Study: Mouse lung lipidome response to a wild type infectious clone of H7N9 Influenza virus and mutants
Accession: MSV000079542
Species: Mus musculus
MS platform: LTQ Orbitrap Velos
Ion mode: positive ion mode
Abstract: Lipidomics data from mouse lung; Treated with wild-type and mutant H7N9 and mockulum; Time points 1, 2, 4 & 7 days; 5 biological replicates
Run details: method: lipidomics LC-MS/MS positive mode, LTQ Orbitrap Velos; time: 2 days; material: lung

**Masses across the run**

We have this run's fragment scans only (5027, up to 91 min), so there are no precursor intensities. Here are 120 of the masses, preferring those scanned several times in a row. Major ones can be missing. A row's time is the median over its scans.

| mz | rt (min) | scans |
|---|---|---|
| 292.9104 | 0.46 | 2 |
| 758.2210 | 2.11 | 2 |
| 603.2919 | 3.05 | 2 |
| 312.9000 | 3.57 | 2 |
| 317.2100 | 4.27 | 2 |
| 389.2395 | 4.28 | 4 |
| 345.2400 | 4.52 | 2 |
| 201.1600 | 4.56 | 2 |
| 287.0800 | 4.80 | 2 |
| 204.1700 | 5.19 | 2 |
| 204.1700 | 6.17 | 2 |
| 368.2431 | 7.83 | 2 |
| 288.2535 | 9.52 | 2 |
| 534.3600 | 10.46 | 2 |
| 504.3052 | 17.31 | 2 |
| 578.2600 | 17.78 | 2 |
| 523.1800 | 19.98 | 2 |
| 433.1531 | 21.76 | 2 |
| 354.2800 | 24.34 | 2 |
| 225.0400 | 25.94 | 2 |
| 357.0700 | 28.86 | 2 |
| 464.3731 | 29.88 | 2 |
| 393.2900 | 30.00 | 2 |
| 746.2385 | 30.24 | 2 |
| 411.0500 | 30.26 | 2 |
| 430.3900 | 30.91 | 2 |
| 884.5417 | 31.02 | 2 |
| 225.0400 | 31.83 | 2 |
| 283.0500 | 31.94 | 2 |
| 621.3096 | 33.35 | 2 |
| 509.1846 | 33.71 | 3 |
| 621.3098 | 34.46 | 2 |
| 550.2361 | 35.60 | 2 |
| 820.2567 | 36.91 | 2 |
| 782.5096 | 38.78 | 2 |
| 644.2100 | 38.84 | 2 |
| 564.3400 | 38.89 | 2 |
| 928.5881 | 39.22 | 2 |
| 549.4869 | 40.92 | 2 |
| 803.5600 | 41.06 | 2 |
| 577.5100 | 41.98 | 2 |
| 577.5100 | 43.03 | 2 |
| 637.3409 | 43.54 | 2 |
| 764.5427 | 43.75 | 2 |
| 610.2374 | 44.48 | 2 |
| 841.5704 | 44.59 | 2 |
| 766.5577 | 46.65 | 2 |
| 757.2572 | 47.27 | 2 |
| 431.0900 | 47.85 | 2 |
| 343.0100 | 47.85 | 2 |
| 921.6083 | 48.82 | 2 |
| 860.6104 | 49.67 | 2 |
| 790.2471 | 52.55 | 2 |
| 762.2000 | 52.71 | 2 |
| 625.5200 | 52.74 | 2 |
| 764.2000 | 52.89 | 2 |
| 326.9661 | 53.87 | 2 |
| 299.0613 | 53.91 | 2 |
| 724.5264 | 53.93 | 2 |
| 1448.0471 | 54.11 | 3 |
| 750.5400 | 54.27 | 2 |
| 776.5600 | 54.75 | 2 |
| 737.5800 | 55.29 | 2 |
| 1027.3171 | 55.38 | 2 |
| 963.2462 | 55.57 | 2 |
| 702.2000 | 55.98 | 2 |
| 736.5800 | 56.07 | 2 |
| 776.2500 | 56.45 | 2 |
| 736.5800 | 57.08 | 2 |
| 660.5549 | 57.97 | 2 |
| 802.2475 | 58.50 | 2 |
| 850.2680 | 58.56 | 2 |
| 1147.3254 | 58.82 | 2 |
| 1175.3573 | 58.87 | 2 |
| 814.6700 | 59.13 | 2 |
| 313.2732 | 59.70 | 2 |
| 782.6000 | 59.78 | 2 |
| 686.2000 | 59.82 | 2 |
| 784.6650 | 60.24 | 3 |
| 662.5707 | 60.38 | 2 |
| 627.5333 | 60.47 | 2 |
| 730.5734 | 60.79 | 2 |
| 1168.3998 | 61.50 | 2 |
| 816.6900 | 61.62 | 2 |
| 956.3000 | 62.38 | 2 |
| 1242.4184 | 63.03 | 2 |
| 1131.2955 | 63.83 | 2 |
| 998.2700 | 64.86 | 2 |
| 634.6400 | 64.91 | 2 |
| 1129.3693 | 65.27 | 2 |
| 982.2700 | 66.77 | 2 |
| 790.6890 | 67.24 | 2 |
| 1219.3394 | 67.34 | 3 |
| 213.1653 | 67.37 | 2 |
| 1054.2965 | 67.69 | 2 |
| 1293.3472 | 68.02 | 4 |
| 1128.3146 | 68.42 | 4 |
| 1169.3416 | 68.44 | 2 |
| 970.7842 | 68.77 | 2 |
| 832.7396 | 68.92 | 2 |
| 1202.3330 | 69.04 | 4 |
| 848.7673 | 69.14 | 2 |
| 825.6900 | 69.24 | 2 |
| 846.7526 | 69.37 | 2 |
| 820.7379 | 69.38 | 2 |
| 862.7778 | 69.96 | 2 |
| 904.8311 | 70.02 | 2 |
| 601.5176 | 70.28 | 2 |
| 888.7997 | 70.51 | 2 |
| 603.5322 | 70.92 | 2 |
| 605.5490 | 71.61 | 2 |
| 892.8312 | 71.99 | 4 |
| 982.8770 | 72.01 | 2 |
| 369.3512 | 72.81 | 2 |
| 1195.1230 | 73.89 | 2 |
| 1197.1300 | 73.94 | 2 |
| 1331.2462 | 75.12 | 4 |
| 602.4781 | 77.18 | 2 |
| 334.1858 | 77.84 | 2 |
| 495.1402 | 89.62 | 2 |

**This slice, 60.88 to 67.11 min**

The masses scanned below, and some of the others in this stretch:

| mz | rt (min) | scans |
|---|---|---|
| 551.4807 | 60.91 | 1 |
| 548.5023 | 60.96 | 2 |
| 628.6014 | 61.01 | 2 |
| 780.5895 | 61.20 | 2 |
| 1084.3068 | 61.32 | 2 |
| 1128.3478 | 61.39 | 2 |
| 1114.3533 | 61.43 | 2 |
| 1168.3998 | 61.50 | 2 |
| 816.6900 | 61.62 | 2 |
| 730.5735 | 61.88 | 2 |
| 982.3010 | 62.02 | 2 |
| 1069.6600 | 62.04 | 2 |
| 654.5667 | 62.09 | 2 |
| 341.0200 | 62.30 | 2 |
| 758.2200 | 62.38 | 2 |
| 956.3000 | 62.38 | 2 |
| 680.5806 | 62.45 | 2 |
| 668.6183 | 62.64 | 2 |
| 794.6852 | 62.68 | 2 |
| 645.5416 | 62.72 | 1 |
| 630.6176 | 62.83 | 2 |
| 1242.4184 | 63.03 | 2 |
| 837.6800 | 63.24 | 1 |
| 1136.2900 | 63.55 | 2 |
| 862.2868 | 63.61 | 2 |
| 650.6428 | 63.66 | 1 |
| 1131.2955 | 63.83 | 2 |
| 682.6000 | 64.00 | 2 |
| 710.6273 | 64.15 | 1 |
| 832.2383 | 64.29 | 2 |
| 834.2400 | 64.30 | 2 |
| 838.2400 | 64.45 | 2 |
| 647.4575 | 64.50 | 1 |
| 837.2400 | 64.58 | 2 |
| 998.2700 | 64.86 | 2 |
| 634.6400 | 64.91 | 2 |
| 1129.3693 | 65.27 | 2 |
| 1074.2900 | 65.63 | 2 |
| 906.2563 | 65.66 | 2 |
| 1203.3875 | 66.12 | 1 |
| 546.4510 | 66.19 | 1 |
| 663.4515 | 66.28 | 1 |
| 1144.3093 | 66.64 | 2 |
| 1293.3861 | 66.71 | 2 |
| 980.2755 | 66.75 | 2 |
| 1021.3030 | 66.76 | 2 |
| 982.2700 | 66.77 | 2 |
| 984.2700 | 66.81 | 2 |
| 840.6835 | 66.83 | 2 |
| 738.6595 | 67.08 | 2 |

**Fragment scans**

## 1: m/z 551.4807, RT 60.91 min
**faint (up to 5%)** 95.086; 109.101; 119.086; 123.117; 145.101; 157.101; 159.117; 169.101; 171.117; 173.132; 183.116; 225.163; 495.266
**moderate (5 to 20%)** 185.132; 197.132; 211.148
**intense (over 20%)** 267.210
Tentative composition C38H63O2+. (p = 0.55).
Peak assignments: 267.210 C20H27+; 211.148 C16H19+; 197.132 C15H17+; 185.132 C14H17+; 183.116 C14H15+; 171.117 C13H15+

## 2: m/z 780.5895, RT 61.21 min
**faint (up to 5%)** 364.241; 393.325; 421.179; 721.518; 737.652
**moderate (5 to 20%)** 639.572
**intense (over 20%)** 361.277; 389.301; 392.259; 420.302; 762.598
Probably PE O-40:5, C45H82NO7P, as [M+H]+. This scan alone may not settle the call. (p = 0.89).
Peak assignments: 721.518 C42H74O7P+ loss of C3H9N; 639.572 C43H75O3+; 392.259 C26H34NO2+; 361.277 C26H35N+•

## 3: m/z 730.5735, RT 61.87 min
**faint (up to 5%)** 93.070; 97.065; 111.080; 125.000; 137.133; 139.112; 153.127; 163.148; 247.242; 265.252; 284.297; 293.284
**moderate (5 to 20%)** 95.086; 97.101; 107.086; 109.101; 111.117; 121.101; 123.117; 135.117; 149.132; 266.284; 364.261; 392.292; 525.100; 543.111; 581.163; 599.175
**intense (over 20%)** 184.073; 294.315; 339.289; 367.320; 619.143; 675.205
Composition C41H81NO7P+; not identified further. (p = 1.00).
Peak assignments: 392.292 C20H43NO4P+; 367.320 C23H43O3+; 364.261 C18H39NO4P+; 339.289 C21H39O3+; 294.315 C20H40N+; 266.284 C18H36N+; 184.073 C5H15NO4P+; 149.132 C11H17+; 135.117 C10H15+; 123.117 C9H15+; 121.101 C9H13+; 111.117 C8H15+; 109.101 C8H13+; 107.086 C8H11+; 97.101 C7H13+; 95.086 C7H11+; 93.070 C7H9+

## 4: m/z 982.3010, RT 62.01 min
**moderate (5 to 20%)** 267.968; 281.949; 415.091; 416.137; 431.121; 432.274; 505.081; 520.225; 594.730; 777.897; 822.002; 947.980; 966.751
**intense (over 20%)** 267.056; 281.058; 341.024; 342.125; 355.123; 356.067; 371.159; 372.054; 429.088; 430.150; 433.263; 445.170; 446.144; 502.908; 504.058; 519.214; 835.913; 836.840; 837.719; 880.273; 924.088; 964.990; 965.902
Tentative composition C40H56NO27+. (p = 0.52).
Peak assignments: 880.273 C36H50NO24+; 505.081 C19H21O16+; 504.058 C25H14NO11+; 446.144 C22H24NO9+; 445.170 C20H29O11+; 432.274 C25H38NO5+; 431.121 C21H21NO9+•; 430.150 C22H24NO8+; 429.088 C14H21O15+; 415.091 C10H23O17+; 372.054 C11H16O14+•; 371.159 C17H25NO8+•; 356.067 C7H18NO15+; 355.123 C13H23O11+; 342.125 C23H18O3+•

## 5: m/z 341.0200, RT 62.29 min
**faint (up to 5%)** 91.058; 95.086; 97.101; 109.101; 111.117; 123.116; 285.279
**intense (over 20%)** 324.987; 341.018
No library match. Formula: undetermined. Small ions: 109.101 C8H13+, 97.101 C7H13+, 95.086 C7H11+.

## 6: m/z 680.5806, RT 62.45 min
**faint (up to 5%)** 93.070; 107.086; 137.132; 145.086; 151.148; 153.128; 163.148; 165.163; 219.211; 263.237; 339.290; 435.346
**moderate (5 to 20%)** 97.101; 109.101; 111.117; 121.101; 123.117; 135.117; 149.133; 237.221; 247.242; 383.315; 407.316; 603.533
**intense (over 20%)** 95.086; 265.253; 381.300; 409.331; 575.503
Ion C41H78NO6+, likely [M+NH4]+ of C41H74O6; structure open. (p = 0.97).
Peak assignments: 603.533 C39H71O4+ loss of C2H7NO2; 575.503 C37H67O4+; 409.331 C25H45O4+; 407.316 C25H43O4+; 383.315 C23H43O4+; 381.300 C23H41O4+; 265.253 C18H33O+; 247.242 C18H31+; 237.221 C16H29O+; 149.133 C11H17+; 137.132 C10H17+; 135.117 C10H15+; 123.117 C9H15+; 121.101 C9H13+; 111.117 C8H15+; 109.101 C8H13+; 107.086 C8H11+; 97.101 C7H13+; 95.086 C7H11+

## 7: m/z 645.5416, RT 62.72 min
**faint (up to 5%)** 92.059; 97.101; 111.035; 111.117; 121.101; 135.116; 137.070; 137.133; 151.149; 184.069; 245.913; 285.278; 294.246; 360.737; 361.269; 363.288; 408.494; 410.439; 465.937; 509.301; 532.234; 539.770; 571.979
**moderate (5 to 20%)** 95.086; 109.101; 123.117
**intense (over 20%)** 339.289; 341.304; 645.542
Ion C39H74NaO5+, likely [M+Na]+ of C39H74O5; structure open. (p = 0.97).
Peak assignments: 645.542 C39H74NaO5+ (precursor); 341.304 C21H41O3+; 339.289 C21H39O3+; 285.278 C18H37O2+; 151.149 C11H19+; 137.133 C10H17+; 123.117 C9H15+; 121.101 C9H13+; 111.117 C8H15+; 109.101 C8H13+; 97.101 C7H13+; 95.086 C7H11+

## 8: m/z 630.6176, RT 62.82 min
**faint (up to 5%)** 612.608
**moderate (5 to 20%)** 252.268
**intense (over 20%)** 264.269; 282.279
ceramide; Cer 18:1;O2/24:1; C42H81NO3; [M+H-H2O]+.
Peak assignments: 282.279 C18H36NO+; 264.269 C18H34N+; 252.268 C17H34N+

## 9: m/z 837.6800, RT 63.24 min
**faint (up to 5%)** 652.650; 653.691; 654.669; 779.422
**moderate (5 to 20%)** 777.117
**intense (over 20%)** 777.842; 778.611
Composition C47H95N2NaO6P+; not identified further. This scan alone may not settle the call. Some main peaks are unassigned, so the spectrum may be mixed.

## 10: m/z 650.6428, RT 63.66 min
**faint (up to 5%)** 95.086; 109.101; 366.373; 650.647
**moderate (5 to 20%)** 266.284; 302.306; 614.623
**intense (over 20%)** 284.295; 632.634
Composition C42H84NO3+; not identified further. (p = 1.00).
Peak assignments: 650.647 C42H84NO3+ (precursor); 632.634 C42H82NO2+ loss of H2O; 614.623 C42H80NO+ loss of 2 H2O; 302.306 C18H40NO2+; 284.295 C18H38NO+; 266.284 C18H36N+

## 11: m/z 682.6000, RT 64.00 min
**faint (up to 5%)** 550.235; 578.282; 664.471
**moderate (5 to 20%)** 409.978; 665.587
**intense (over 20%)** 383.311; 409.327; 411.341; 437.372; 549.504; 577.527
Tentative composition C41H80NO6+. This scan alone may not settle the call. Some main peaks are unassigned, so the spectrum may be mixed.

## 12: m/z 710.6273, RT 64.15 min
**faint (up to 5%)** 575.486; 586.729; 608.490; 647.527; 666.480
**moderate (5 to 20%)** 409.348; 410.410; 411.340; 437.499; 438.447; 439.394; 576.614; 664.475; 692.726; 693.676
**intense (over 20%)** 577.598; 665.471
Tentative composition C43H84NO6+. Some main peaks are unassigned, so the spectrum may be mixed.

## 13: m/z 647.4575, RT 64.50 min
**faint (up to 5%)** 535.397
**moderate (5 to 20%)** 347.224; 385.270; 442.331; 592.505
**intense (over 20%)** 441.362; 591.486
Composition C42H64O3P+; not identified further. This scan alone may not settle the call.

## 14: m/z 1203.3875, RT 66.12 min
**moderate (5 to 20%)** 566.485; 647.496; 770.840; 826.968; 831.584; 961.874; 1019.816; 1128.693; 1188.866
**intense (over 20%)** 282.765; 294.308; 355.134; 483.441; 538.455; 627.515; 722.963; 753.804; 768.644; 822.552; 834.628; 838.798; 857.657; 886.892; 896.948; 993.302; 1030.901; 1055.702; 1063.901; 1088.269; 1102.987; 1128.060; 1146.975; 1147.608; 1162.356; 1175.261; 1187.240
Tentative composition C58H68NaO26+. Some main peaks are unassigned, so the spectrum may be mixed.

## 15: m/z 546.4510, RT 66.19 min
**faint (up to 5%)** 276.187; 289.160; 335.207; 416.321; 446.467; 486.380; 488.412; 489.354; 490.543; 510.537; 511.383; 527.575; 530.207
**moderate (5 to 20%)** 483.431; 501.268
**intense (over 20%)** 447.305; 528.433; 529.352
Tentative composition C34H60NO4+. Some main peaks are unassigned, so the spectrum may be mixed.

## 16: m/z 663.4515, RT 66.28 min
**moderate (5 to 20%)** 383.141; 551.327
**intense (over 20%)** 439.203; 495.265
[M+H]+ of C42H63O4P; probably Tris(2,4-di-tert-butylphenyl)phosphate, CC(C)(C)c1ccc(OP(=O)(Oc2ccc(C(C)(C)C)cc2C(C)(C)C)Oc2ccc(C(C)(C)C)cc2C(C)(C)C)c(C(C)(C)C)c1 or a near isomer. (p = 0.83).
Possible structures for C42H63O4P [M+H]+ (probability): Tris(2,4-di-tert-butylphenyl)phosphate, CC(C)(C)c1ccc(OP(=O)(Oc2ccc(C(C)(C)C)cc2C(C)(C)C)Oc2ccc(C(C)(C)C)cc2C(C)(C)C)c(C(C)(C)C)c1 43%; tris(3,5-ditert-butylphenyl) phosphate, CC(C)(C)c1cc(OP(=O)(Oc2cc(C(C)(C)C)cc(C(C)(C)C)c2)Oc2cc(C(C)(C)C)cc(C(C)(C)C)c2)cc(C(C)(C)C)c1 3%; not listed 54%
Peak assignments: 551.327 C34H48O4P+; 495.265 C30H40O4P+; 439.203 C26H32O4P+; 383.141 C22H24O4P+

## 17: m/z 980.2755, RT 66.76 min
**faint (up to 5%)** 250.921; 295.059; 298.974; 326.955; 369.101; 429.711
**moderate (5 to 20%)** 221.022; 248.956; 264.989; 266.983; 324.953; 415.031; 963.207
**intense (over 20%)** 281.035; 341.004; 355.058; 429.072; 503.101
Likely siloxane background ion. This scan alone may not settle the call. (p = 0.93)

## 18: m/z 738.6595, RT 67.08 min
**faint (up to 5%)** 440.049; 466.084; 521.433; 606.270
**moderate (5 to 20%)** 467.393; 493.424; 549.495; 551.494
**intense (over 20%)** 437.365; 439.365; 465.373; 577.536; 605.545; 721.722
Composition C45H88NO6+; not identified further.

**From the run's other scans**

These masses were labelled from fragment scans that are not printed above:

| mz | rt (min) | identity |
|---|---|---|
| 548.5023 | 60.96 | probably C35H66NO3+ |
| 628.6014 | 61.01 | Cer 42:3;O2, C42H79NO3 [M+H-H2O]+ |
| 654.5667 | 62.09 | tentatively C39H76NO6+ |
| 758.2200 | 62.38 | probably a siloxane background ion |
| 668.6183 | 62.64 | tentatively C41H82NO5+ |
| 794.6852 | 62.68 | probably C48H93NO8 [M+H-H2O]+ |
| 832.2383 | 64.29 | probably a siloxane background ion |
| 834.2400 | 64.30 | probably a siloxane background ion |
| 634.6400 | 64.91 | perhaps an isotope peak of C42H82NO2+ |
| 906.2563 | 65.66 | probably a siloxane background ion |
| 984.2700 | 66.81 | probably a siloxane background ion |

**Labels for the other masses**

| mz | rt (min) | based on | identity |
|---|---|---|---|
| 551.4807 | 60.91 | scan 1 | tentatively C38H63O2+ |
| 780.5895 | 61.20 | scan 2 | likely PE O-40:5, C45H82NO7P [M+H]+ |
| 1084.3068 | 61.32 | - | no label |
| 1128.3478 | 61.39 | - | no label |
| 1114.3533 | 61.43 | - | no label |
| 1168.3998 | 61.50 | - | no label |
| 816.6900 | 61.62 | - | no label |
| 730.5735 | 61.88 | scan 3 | C41H81NO7P+ |
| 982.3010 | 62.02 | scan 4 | tentatively C40H56NO27+ |
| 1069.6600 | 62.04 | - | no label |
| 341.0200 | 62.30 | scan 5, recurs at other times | no label (perhaps background, or a peak's tail) |
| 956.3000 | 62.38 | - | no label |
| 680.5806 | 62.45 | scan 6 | probably C41H74O6 [M+NH4]+ |
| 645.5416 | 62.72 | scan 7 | probably C39H74O5 [M+Na]+ |
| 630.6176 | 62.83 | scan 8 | Cer 18:1;O2/24:1, C42H81NO3 [M+H-H2O]+ |
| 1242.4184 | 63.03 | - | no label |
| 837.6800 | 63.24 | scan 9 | probably C47H95N2NaO6P+ (the spectrum may be mixed) |
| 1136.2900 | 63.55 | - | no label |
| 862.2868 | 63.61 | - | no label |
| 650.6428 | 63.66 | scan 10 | C42H84NO3+ |
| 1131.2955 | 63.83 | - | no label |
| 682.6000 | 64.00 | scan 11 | tentatively C41H80NO6+ (the spectrum may be mixed) |
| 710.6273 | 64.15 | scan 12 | tentatively C43H84NO6+ (the spectrum may be mixed) |
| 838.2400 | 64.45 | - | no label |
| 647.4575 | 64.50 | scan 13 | probably C42H64O3P+ |
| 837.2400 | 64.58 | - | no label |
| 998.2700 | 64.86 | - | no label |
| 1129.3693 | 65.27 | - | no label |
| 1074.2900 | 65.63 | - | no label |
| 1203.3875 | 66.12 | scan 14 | tentatively C58H68NaO26+ (the spectrum may be mixed) |
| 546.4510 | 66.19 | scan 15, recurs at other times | tentatively C34H60NO4+ (the spectrum may be mixed) (perhaps background, or a peak's tail) |
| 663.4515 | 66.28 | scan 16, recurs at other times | likely Tris(2,4-di-tert-butylphenyl)phosphate or an isomer, C42H63O4P [M+H]+, usually a lab contaminant (perhaps background, or a peak's tail) |
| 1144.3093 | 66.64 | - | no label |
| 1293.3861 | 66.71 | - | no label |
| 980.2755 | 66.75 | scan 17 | probably a siloxane background ion |
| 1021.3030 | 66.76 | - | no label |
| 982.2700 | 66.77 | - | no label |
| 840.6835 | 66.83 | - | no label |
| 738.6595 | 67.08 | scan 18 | probably C45H88NO6+ |